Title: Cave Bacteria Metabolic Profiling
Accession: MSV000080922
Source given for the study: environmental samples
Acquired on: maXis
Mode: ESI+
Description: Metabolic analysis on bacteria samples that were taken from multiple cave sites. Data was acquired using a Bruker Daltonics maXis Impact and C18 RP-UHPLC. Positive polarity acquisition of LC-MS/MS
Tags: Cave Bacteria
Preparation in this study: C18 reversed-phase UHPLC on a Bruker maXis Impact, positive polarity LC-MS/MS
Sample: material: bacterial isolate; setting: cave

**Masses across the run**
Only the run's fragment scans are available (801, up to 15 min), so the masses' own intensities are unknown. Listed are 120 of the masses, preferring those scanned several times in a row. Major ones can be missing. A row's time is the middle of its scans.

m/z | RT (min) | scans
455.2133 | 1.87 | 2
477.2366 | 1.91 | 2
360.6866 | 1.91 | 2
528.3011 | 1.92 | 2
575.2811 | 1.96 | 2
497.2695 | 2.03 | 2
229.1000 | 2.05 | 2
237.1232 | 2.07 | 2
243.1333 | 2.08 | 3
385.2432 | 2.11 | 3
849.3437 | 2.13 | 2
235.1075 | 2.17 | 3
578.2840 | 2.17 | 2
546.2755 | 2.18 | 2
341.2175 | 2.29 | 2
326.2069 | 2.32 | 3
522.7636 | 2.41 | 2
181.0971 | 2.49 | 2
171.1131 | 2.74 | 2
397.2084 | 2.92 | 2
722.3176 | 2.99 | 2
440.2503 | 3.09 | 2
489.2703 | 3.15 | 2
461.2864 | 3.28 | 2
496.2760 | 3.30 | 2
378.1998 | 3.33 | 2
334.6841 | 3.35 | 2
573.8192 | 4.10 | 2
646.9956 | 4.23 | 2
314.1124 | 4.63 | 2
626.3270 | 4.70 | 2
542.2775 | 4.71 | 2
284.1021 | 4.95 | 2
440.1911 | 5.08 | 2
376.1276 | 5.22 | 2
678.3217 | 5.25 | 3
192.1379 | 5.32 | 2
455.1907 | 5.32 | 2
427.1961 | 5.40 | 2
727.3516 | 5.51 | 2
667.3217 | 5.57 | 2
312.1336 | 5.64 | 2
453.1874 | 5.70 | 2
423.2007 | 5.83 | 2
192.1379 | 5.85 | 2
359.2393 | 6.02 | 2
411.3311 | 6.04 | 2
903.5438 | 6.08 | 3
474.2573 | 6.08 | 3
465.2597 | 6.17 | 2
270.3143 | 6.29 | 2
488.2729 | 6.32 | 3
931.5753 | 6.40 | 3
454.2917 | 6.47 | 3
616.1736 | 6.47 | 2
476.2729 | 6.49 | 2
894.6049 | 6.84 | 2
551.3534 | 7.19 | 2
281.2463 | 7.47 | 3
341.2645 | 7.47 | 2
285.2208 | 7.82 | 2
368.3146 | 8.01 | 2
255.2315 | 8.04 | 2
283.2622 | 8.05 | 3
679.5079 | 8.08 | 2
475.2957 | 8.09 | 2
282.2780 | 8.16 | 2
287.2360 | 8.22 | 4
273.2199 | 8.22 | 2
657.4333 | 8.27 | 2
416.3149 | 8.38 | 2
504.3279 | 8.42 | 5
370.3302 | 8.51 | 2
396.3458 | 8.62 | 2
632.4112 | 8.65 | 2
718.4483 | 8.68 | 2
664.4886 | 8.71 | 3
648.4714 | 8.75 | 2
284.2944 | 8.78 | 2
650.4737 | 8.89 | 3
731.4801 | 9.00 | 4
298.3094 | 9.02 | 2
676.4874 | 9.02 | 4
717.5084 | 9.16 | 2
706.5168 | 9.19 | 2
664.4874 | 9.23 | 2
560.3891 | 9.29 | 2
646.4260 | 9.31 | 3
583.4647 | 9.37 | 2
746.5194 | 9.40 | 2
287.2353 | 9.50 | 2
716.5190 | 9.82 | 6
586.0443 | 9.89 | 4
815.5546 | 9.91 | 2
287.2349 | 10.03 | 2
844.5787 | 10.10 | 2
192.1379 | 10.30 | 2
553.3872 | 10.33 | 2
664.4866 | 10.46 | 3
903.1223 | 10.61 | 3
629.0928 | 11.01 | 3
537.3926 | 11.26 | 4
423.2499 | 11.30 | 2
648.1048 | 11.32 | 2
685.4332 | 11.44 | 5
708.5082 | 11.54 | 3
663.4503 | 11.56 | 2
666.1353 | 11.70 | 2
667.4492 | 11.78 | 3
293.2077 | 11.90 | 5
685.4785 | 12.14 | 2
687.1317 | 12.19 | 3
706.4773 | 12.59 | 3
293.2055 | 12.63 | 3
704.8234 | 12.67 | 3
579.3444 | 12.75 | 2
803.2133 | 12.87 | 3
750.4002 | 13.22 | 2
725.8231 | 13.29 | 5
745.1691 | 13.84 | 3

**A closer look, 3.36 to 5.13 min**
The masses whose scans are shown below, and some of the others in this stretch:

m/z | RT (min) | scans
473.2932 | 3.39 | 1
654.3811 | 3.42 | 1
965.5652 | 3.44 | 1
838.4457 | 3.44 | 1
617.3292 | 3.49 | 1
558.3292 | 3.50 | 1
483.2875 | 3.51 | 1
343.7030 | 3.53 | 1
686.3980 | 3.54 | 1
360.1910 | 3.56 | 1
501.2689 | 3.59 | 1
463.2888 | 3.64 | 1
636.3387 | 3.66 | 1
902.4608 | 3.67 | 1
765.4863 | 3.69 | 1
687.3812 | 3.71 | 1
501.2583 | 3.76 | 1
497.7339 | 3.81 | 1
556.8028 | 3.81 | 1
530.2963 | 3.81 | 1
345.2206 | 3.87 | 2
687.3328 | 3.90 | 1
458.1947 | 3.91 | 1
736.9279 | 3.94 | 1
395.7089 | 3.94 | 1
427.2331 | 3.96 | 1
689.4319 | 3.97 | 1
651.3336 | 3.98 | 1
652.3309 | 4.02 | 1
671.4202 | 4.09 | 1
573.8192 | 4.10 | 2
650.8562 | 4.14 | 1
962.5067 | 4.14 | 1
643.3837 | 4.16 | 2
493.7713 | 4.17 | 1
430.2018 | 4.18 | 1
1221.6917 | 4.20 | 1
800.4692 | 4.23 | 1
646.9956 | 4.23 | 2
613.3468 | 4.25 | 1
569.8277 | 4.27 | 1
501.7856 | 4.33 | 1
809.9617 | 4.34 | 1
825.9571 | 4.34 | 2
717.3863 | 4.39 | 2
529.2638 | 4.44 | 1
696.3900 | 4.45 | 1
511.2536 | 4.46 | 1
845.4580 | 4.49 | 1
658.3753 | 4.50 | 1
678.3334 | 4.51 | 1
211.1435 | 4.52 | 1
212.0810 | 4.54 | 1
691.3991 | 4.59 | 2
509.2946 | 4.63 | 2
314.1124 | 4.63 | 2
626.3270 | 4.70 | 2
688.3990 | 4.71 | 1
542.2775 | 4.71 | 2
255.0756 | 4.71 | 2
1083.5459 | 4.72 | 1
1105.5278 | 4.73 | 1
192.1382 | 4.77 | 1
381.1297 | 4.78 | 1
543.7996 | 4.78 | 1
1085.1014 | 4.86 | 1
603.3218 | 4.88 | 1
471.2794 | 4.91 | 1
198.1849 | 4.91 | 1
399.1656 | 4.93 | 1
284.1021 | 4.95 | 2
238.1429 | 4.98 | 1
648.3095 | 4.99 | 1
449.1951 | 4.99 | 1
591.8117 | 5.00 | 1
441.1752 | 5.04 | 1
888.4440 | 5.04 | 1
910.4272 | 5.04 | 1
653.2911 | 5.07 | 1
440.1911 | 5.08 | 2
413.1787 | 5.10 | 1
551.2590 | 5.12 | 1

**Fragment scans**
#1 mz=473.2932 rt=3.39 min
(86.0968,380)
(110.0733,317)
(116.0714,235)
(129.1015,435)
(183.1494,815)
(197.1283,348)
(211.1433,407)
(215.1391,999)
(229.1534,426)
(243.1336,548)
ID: C22H41N4O7+; most likely C22H40N4O7 as [M+H]+. No structure assigned. This scan alone may not settle the call. Estimated probability 0.87.
Annotated peaks:
  m/z 243.1336 C11H19N2O4+
  m/z 229.1534 C11H21N2O3+
  m/z 215.1391 C10H19N2O3+
  m/z 211.1433 C11H19N2O2+
  m/z 197.1283 C10H17N2O2+
  m/z 183.1494 C10H19N2O+
  m/z 129.1015 C6H13N2O+
  m/z 116.0714 C5H10NO2+
  m/z 86.0968 C5H12N+

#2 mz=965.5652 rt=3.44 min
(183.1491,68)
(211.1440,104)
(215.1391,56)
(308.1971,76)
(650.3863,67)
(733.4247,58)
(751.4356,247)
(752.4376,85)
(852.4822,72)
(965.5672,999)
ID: C45H77N10O13+; most likely C45H76N10O13 as [M+H]+. No structure assigned. Estimated probability 0.85.
Annotated peaks:
  m/z 965.5672 precursor
  m/z 215.1391 C10H19N2O3+
  m/z 183.1491 C10H19N2O+
Structure candidates for C45H76N10O13 [M+H]+, most likely first:
  CCC(C)C(N)C(=O)N1CCCC1C(=O)N1CCCC1C(=O)NC(CC(C)C)C(=O)NC(C(=O)NC(CCC(N)=O)C(=O)NC(C(=O)N1CCCC1C(=O)NC(C(=O)O)C(C)C)C(C)O)C(C)O, p=0.51
  something else, p=0.49

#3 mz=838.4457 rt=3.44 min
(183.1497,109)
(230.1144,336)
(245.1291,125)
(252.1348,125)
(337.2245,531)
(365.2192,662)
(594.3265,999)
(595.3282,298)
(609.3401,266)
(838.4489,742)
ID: [M+H]+ of C41H59N9O10; a weak lead is CCC(C)C(NC(=O)C1CCCN1C(=O)CNC(=O)C1CCCN1C(=O)C(Cc1ccccc1)NC(=O)C1CCCN1)C(=O)N1CCCC1C(=O)NC(CC(N)=O)C(=O)O or something close to it. Estimated probability 0.52. Likely class: Peptidomimetics.
Annotated peaks:
  m/z 838.4489 precursor
  m/z 252.1348 C12H18N3O3+
  m/z 183.1497 C10H19N2O+

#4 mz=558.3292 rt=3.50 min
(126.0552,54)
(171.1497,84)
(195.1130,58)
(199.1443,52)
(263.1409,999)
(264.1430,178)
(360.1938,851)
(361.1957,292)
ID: Likely CC(C)C(N)C(=O)NC(C(=O)N1CCCC1C(=O)N1CCCC1C(=O)NC(Cc1ccccc1)C(=O)O)C(C)C or a close isomer (C29H43N5O6, [M+H]+). Estimated probability 0.78.
Annotated peaks:
  m/z 360.1938 C19H26N3O4+
  m/z 199.1443 C10H19N2O2+
  m/z 195.1130 C10H15N2O2+
  m/z 171.1497 C9H19N2O+
  m/z 126.0552 C6H8NO2+

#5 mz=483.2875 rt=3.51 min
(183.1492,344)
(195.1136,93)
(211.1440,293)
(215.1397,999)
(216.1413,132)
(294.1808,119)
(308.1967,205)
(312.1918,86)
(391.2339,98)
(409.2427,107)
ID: Candidate ion formulas, none certain: C25H43N2O5S+ 0.08.

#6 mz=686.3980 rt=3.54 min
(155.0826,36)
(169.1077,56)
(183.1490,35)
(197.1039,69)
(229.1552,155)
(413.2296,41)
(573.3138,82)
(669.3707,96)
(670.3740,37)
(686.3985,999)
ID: [M+H]+ of C33H51N9O7; a weak lead is CCC(C)C(NC(=O)C1CCCN1C(=O)C(Cc1ccccc1)NC(=O)C1CCCN1C(=O)CNC(=O)C(N)CCCNC(=N)N)C(=O)O or something close to it. Estimated probability 0.62.
Annotated peaks:
  m/z 686.3985 precursor
  m/z 669.3707 C33H49N8O7+ (loss of NH3)
  m/z 229.1552 C11H21N2O3+
  m/z 183.1490 C10H19N2O+
  m/z 169.1077 C7H13N4O+
  m/z 155.0826 C7H11N2O2+

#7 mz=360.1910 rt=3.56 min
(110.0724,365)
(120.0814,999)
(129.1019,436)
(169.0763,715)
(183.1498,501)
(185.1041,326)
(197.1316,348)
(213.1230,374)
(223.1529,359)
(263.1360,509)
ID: Low-mass fragments fit 120.0814 C8H10N+.

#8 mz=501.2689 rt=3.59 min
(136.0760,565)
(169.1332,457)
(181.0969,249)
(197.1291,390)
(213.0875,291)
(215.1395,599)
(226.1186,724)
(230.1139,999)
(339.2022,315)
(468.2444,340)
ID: No confident match or formula.

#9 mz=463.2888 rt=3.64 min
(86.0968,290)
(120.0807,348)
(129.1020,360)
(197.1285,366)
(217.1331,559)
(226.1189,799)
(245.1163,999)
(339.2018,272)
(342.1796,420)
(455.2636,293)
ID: Low-mass fragments fit 86.0968 C5H12N+.

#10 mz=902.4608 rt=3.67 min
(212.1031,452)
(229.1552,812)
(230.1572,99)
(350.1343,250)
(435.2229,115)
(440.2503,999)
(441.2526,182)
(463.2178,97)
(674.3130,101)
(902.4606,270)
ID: [M+H]+ of C42H63N9O13; a weak lead is CCC(C)C(NC(=O)C1CCCN1C(=O)C(CC(N)=O)NC(=O)C1CCCN1C(=O)C(NC(=O)C(CC(=O)O)NC(=O)C(CO)NC(=O)C(N)Cc1ccccc1)C(C)CC)C(=O)O or something close to it. Estimated probability 0.51.
Annotated peaks:
  m/z 902.4606 precursor
  m/z 229.1552 C11H21N2O3+
  m/z 212.1031 C9H14N3O3+
Structure candidates for C42H63N9O13 [M+H]+, most likely first:
  CCC(C)C(NC(=O)C1CCCN1C(=O)C(CC(N)=O)NC(=O)C1CCCN1C(=O)C(NC(=O)C(CC(=O)O)NC(=O)C(CO)NC(=O)C(N)Cc1ccccc1)C(C)CC)C(=O)O, p=0.28
  something else, p=0.72

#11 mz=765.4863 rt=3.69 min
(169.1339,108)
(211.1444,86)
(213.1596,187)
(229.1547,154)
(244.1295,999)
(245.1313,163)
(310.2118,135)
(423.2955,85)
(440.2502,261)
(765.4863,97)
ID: C37H65N8O9+; most likely C37H64N8O9 as [M+H]+. No structure assigned. Estimated probability 0.75.
Annotated peaks:
  m/z 765.4863 precursor
  m/z 211.1444 C11H19N2O2+
  m/z 169.1339 C9H17N2O+

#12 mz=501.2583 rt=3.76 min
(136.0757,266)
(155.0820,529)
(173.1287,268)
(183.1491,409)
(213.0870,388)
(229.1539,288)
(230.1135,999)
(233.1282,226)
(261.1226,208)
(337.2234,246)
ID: No confident match or formula.

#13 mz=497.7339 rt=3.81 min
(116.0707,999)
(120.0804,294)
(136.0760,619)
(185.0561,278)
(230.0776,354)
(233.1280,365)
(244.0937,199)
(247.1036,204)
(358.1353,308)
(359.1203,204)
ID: Low-mass fragments fit 116.0707 C5H10NO2+.

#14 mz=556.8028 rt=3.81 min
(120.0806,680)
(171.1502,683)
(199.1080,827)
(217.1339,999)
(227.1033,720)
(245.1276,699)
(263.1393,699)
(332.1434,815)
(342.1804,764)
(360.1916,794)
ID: Not annotated.

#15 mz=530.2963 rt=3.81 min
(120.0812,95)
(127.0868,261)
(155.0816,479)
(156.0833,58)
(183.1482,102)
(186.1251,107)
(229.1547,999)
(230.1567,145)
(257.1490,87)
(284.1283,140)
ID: [M+H]+ of C27H39N5O6; a weak lead is CCC(C)C(NC(=O)C1CCCN1C(=O)C(Cc1ccccc1)NC(=O)C1CCCN1C(=O)CN)C(=O)O or something close to it. Estimated probability 0.51.
Annotated peaks:
  m/z 284.1283 C17H18NO3+
  m/z 257.1490 C12H21N2O4+
  m/z 229.1547 C11H21N2O3+
  m/z 183.1482 C10H19N2O+
  m/z 155.0816 C7H11N2O2+
  m/z 127.0868 C6H11N2O+
  m/z 120.0812 C8H10N+
Structure candidates for C27H39N5O6 [M+H]+, most likely first:
  CCC(C)C(NC(=O)C1CCCN1C(=O)C(Cc1ccccc1)NC(=O)C1CCCN1C(=O)CN)C(=O)O, p=0.29
  CC(C)CC(NC(=O)C1CCCN1C(=O)C(Cc1ccccc1)NC(=O)C1CCCN1C(=O)CN)C(=O)O, p=0.17
  something else, p=0.54

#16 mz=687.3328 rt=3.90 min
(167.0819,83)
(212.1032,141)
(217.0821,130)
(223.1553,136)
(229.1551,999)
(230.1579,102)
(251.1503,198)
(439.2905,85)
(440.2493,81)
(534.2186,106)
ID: No confident match or formula.

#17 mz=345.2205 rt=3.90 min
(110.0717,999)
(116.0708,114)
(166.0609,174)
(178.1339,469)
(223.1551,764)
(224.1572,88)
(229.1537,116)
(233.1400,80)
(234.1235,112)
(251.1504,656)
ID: Reads as magnesium adduct ion (MgC13H34N2O5Na+). Estimated probability 0.51.

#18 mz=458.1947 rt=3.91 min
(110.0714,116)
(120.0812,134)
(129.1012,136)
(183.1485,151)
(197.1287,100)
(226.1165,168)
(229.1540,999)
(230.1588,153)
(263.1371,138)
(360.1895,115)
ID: No annotation.

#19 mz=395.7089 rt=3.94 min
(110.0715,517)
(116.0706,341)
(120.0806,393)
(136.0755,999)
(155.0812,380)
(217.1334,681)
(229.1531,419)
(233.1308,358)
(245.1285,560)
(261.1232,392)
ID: Low-mass fragments fit 116.0706 C5H10NO2+.

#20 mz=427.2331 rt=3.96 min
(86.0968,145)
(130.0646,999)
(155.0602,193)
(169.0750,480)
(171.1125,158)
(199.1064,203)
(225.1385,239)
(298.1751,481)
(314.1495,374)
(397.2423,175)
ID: Low-mass fragments fit 86.0968 C5H12N+. Candidate ion formulas, none certain: C23H31N4O4+ 0.10.

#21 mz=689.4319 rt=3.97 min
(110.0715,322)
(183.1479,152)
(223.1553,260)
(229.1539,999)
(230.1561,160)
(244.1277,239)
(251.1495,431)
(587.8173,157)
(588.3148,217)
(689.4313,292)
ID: [M+H]+ of C34H56N8O7; a weak lead is CC(C)CC(N)C(=O)NC(Cc1cnc[nH]1)C(=O)NC(CC(C)C)C(=O)N1CCCC1C(=O)NC(CC(C)C)C(=O)N1CCCC1C(=O)O or something close to it. This scan alone may not settle the call. Estimated probability 0.50.
Annotated peaks:
  m/z 689.4313 precursor
  m/z 588.3148 C28H42N7O7+
  m/z 110.0715 C5H8N3+

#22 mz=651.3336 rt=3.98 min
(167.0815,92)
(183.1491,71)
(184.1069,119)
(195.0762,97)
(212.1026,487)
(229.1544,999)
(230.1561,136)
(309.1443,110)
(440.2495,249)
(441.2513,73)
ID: C30H47N6O10+; most likely C30H46N6O10 as [M+H]+. No structure assigned. This scan alone may not settle the call. Estimated probability 0.90.
Annotated peaks:
  m/z 229.1544 C11H21N2O3+
  m/z 212.1026 C9H14N3O3+
  m/z 195.0762 C9H11N2O3+
  m/z 183.1491 C10H19N2O+
  m/z 167.0815 C8H11N2O2+

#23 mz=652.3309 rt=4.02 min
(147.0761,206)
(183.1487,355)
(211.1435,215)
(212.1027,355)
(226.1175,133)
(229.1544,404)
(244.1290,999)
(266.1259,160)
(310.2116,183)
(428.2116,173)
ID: No confident match or formula.

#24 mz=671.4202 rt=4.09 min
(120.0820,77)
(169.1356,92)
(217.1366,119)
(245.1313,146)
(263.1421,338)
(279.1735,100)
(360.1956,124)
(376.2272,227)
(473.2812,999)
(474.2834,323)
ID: [M+H]+ of C35H54N6O7; a weak lead is CC(C)CC(NC(=O)C(Cc1ccccc1)NC(=O)C1CCCN1C(=O)C1CCCN1C(=O)C(NC(=O)C(N)C(C)C)C(C)C)C(=O)O or something close to it. Estimated probability 0.56. Likely class: Polypeptides.
Annotated peaks:
  m/z 473.2812 C25H37N4O5+
  m/z 169.1356 C9H17N2O+
  m/z 120.0820 C8H10N+

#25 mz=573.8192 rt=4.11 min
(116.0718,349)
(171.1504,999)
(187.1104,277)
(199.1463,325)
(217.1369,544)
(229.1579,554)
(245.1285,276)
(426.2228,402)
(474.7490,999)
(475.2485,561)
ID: Low-mass fragments fit 116.0718 C5H10NO2+.

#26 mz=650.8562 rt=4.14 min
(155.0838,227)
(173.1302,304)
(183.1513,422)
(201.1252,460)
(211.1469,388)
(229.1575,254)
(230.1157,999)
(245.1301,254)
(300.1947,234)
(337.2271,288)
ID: Unassigned.

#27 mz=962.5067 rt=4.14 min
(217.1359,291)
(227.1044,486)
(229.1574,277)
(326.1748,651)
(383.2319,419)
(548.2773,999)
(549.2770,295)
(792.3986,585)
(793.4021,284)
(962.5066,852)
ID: Ion formula probably C48H68N9O12+. This scan alone may not settle the call. Estimated probability 0.76.
Annotated peaks:
  m/z 962.5066 precursor
  m/z 217.1359 C13H17N2O+
Structure candidates for C48H67N9O12 [M+H]+, most likely first:
  CC(NC(=O)C(N)C(C)C)C(=O)N1CCCC1C(=O)NC(Cc1ccccc1)C(=O)N1CCCC1C(=O)NC(CCC(=O)O)C(=O)NC(C(=O)NC(Cc1ccccc1)C(=O)NCC(=O)O)C(C)C (in silico), p=0.10
  something else, p=0.90

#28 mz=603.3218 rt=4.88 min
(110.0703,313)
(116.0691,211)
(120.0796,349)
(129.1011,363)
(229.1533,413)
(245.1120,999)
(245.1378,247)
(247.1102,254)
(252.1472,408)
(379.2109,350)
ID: Low-mass fragments fit 116.0691 C5H10NO2+.

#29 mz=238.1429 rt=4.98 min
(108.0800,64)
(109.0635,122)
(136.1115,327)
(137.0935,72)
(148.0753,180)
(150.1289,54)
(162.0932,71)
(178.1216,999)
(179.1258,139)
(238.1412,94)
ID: C13H20NO3+; most likely C13H19NO3 as [M+H]+. No structure assigned. Estimated probability 0.83.
Annotated peaks:
  m/z 238.1412 precursor
  m/z 178.1216 C11H16NO+ (loss of C2H4O2)
  m/z 162.0932 C10H12NO+ (loss of C3H8O2)
  m/z 150.1289 C10H16N+ (loss of C3H4O3)
  m/z 148.0753 C9H10NO+ (loss of C4H10O2)
  m/z 136.1115 C9H14N+
  m/z 109.0635 C7H9O+
  m/z 108.0800 C7H10N+

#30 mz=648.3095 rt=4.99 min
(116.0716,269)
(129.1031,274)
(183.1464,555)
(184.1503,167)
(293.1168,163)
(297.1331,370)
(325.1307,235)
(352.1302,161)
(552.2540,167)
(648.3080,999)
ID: C31H43N7NaO7+; most likely C31H43N7O7 as [M+Na]+. No structure assigned. This ion alone may not settle the call. Estimated probability 0.73.
Annotated peaks:
  m/z 648.3080 precursor
  m/z 183.1464 C8H20N2NaO+
  m/z 129.1031 C6H13N2O+
  m/z 116.0716 C5H10NO2+

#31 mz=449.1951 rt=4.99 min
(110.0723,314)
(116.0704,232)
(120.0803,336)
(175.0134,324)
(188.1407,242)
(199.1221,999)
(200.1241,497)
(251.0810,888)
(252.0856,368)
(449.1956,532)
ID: Low-mass fragments fit 116.0704 C5H10NO2+. Candidate ion formulas, none certain: C19H33N2O8S+ 0.17.

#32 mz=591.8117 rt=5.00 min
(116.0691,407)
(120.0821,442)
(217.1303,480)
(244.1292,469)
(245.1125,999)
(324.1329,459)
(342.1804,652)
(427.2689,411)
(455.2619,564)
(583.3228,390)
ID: Low-mass fragments fit 116.0691 C5H10NO2+.

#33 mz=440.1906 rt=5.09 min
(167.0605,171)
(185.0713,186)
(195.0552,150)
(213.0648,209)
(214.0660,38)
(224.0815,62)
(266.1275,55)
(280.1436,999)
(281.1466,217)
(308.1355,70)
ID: C22H26N5O5+; most likely C22H25N5O5 as [M+H]+. No structure assigned. Estimated probability 0.78.
Annotated peaks:
  m/z 308.1355 C13H18N5O4+
  m/z 224.0815 C13H10N3O+
  m/z 213.0648 C12H9N2O2+
  m/z 195.0552 C12H7N2O+
  m/z 185.0713 C11H9N2O+
  m/z 167.0605 C11H7N2+
Structure candidates for C22H25N5O5 [M+H]+, most likely first:
  CC(C)CC(NC(=O)c1cc2c(cn1)[nH]c1ccccc12)C(=O)NC(CC(N)=O)C(=O)O (in silico), p=0.18
  something else, p=0.82

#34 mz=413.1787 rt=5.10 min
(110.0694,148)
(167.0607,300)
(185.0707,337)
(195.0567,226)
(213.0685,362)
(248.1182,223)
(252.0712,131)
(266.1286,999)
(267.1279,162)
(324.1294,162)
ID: [M+H]+ of C21H24N4O5; a weak lead is CC(C)C(NC(=O)c1cc2c(cn1)[nH]c1ccccc12)C(=O)NC(C(=O)O)C(C)O or something close to it. This scan alone may not settle the call. Estimated probability 0.66.
Annotated peaks:
  m/z 266.1286 C16H16N3O+
  m/z 248.1182 C16H14N3+
  m/z 195.0567 C12H7N2O+
  m/z 185.0707 C11H9N2O+
  m/z 167.0607 C11H7N2+

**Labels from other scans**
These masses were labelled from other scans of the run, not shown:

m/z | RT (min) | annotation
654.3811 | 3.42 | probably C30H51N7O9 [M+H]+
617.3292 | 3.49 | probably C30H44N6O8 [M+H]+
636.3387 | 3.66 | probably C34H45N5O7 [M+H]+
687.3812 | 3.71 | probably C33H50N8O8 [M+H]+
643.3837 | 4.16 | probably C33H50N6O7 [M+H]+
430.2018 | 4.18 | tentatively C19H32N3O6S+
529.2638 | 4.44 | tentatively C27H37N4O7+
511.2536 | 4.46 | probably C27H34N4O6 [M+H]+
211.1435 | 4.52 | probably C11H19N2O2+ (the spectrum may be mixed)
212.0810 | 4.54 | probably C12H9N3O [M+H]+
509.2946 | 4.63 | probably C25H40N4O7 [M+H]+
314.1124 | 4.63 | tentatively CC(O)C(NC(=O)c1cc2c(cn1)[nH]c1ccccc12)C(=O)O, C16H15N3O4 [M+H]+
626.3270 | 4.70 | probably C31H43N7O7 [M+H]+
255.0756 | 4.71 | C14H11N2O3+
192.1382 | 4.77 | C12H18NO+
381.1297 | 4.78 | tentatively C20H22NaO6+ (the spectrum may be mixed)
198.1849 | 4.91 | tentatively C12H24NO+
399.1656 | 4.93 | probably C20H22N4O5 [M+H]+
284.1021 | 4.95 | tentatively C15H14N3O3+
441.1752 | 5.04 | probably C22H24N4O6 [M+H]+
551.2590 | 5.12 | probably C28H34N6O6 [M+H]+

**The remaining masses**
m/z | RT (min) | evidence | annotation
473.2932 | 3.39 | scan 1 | probably C22H40N4O7 [M+H]+
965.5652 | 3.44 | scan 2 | probably C45H76N10O13 [M+H]+
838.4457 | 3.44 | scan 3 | tentatively CCC(C)C(NC(=O)C1CCCN1C(=O)CNC(=O)C1CCCN1C(=O)C(Cc1ccccc1)NC(=O)C1CCCN1)C(=O)N1CCCC1C(=O)NC(CC(N)=O)C(=O)O or an isomer, C41H59N9O10 [M+H]+
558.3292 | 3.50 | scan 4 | likely CC(C)C(N)C(=O)NC(C(=O)N1CCCC1C(=O)N1CCCC1C(=O)NC(Cc1ccccc1)C(=O)O)C(C)C or an isomer, C29H43N5O6 [M+H]+
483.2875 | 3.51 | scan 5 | no label
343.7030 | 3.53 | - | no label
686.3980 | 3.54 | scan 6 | tentatively CCC(C)C(NC(=O)C1CCCN1C(=O)C(Cc1ccccc1)NC(=O)C1CCCN1C(=O)CNC(=O)C(N)CCCNC(=N)N)C(=O)O or an isomer, C33H51N9O7 [M+H]+
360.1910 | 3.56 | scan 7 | no label
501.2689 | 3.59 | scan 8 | no label
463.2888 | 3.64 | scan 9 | no label
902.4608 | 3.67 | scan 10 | tentatively CCC(C)C(NC(=O)C1CCCN1C(=O)C(CC(N)=O)NC(=O)C1CCCN1C(=O)C(NC(=O)C(CC(=O)O)NC(=O)C(CO)NC(=O)C(N)Cc1ccccc1)C(C)CC)C(=O)O or an isomer, C42H63N9O13 [M+H]+
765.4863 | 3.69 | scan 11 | probably C37H64N8O9 [M+H]+
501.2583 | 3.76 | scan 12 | no label
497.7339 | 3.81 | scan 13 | no label
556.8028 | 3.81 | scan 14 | no label
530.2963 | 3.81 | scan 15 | tentatively CCC(C)C(NC(=O)C1CCCN1C(=O)C(Cc1ccccc1)NC(=O)C1CCCN1C(=O)CN)C(=O)O or an isomer, C27H39N5O6 [M+H]+
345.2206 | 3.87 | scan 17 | probably a magnesium adduct ion
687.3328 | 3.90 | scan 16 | no label
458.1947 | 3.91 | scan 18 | no label
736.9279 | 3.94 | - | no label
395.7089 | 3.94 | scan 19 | no label
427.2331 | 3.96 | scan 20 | no label
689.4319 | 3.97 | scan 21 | tentatively CC(C)CC(N)C(=O)NC(Cc1cnc[nH]1)C(=O)NC(CC(C)C)C(=O)N1CCCC1C(=O)NC(CC(C)C)C(=O)N1CCCC1C(=O)O or an isomer, C34H56N8O7 [M+H]+
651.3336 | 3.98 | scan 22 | probably C30H46N6O10 [M+H]+
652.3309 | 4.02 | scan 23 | no label
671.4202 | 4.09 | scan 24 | tentatively CC(C)CC(NC(=O)C(Cc1ccccc1)NC(=O)C1CCCN1C(=O)C1CCCN1C(=O)C(NC(=O)C(N)C(C)C)C(C)C)C(=O)O or an isomer, C35H54N6O7 [M+H]+
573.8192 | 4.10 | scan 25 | no label
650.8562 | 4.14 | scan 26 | no label
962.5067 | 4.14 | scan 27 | tentatively C48H68N9O12+
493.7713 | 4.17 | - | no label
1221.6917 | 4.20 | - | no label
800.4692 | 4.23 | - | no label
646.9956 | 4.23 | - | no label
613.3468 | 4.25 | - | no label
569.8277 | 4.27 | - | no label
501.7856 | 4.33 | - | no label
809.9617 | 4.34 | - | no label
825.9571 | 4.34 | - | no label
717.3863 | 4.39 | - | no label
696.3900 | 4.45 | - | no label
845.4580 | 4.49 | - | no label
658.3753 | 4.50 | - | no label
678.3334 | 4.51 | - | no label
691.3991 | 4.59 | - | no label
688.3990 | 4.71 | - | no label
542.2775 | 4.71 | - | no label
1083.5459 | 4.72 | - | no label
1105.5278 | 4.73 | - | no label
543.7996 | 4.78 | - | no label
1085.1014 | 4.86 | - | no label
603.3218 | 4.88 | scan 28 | no label
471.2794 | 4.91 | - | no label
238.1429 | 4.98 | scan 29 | probably C13H19NO3 [M+H]+
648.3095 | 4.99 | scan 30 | probably C31H43N7O7 [M+Na]+
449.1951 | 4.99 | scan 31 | no label
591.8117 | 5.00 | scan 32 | no label
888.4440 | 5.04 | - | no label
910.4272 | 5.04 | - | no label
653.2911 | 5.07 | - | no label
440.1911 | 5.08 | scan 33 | probably C22H25N5O5 [M+H]+
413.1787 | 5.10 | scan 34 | tentatively CC(C)C(NC(=O)c1cc2c(cn1)[nH]c1ccccc12)C(=O)NC(C(=O)O)C(C)O or an isomer, C21H24N4O5 [M+H]+